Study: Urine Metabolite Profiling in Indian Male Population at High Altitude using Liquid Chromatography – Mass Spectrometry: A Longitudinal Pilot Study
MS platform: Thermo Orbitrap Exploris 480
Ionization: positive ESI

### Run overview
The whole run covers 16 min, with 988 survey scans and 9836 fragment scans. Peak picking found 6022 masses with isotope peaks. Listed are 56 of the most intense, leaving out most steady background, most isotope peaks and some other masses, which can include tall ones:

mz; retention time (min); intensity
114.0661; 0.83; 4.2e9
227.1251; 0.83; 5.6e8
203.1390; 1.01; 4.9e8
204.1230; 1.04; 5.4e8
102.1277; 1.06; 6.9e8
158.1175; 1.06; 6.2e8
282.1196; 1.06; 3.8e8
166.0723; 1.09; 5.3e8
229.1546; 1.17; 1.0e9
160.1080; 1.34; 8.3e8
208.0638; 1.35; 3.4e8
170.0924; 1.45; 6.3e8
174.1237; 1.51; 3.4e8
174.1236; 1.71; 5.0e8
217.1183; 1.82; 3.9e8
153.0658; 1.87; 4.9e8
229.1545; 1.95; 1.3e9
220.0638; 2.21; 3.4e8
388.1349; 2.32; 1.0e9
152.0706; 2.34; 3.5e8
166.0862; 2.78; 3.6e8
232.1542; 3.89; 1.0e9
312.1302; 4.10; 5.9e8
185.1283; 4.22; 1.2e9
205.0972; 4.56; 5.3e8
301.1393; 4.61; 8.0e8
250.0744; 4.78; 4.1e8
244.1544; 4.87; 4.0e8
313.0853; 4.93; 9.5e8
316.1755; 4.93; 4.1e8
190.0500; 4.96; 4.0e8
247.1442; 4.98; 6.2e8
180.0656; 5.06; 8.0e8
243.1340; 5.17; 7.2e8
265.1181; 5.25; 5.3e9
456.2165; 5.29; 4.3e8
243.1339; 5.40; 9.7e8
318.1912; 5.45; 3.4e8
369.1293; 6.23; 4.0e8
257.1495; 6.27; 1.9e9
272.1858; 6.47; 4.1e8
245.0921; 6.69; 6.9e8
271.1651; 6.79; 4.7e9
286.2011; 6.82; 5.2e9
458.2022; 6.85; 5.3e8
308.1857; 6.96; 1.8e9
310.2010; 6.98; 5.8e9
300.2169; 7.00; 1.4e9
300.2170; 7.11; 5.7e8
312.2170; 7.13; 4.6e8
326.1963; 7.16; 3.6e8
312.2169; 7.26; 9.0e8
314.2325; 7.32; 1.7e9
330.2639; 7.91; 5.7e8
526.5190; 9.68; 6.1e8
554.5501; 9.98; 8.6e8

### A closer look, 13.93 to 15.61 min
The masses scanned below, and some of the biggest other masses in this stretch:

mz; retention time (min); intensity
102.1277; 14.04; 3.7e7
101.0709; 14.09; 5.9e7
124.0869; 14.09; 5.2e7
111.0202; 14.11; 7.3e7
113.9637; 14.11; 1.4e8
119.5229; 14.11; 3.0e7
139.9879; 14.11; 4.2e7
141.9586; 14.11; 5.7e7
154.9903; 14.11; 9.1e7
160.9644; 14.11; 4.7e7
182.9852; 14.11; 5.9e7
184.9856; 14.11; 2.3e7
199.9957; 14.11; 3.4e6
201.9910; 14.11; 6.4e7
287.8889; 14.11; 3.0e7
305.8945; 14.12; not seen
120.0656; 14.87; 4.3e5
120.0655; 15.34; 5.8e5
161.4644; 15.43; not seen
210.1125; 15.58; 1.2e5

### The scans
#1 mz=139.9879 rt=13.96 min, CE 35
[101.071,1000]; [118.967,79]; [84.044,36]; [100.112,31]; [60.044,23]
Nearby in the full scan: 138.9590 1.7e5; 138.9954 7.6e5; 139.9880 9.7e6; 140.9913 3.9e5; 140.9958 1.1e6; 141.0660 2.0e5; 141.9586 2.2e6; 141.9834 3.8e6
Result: Reads as inorganic or metal-containing ion. This scan alone may not settle the call. (p = 0.78)

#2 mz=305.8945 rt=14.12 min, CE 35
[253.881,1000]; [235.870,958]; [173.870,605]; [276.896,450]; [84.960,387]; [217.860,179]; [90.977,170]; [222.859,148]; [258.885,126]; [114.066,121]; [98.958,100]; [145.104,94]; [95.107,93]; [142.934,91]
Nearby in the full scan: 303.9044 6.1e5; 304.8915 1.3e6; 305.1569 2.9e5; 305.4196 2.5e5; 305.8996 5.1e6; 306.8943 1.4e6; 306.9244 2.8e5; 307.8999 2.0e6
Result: Reads as inorganic or metal-containing ion. (p = 0.65)

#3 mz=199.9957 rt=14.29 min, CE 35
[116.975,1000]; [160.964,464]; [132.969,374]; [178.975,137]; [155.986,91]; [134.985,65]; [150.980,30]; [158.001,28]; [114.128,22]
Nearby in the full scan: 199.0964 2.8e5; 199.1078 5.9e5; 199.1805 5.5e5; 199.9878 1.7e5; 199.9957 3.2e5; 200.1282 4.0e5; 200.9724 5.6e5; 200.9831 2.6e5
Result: Reads as inorganic or metal-containing ion. (p = 0.80) The spectrum may be mixed.

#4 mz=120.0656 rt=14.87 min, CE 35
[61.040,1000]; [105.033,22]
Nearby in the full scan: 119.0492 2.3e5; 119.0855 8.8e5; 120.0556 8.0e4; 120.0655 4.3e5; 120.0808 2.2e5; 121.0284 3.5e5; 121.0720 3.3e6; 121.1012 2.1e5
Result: Tentative composition C4H10NO3+. Much of the strong signal is not assigned to this ion. The spectrum may be mixed.

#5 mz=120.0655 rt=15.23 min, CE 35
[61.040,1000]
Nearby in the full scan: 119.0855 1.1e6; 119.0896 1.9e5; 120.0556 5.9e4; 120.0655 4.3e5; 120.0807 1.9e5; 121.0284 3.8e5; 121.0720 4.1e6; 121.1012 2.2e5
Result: Tentative composition C4H10NO3+. Much of the strong signal is not assigned to this ion. The spectrum may be mixed.

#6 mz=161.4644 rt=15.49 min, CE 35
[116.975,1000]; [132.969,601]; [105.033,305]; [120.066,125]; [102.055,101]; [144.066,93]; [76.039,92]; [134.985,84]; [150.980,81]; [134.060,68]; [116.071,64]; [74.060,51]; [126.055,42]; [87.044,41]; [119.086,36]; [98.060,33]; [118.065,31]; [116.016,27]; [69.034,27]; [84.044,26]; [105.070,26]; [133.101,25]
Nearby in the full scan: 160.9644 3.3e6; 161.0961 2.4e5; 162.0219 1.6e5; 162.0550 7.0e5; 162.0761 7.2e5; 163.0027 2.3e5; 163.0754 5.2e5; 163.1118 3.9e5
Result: No confident match or formula.

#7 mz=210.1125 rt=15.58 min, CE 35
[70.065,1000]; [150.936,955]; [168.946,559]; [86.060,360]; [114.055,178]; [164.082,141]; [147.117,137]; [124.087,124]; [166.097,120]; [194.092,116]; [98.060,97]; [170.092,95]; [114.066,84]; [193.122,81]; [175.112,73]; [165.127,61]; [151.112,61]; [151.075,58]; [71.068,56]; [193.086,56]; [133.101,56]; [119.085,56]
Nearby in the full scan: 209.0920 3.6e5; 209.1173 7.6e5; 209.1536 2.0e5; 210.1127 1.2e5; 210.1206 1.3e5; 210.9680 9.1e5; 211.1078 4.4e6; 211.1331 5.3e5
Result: Tentative composition C11H16NO3+. The spectrum may be mixed.

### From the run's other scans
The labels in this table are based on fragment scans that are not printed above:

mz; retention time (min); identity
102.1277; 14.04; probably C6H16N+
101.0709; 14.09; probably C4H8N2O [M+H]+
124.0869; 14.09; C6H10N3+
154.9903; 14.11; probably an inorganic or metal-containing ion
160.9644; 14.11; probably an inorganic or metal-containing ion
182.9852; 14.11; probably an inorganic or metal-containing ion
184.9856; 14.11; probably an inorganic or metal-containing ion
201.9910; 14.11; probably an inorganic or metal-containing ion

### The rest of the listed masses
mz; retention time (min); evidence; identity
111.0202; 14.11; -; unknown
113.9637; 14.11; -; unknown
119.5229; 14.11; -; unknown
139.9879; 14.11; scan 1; probably an inorganic or metal-containing ion
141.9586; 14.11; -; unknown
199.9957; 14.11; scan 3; probably an inorganic or metal-containing ion
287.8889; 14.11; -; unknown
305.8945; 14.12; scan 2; probably an inorganic or metal-containing ion (not in the survey scan, so doubtful)
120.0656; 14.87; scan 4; tentatively C4H10NO3+ (the spectrum may be mixed)
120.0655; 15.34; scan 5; tentatively C4H10NO3+ (the spectrum may be mixed)
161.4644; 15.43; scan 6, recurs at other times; unknown (perhaps background, or a peak's tail)
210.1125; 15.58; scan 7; tentatively C11H16NO3+ (the spectrum may be mixed)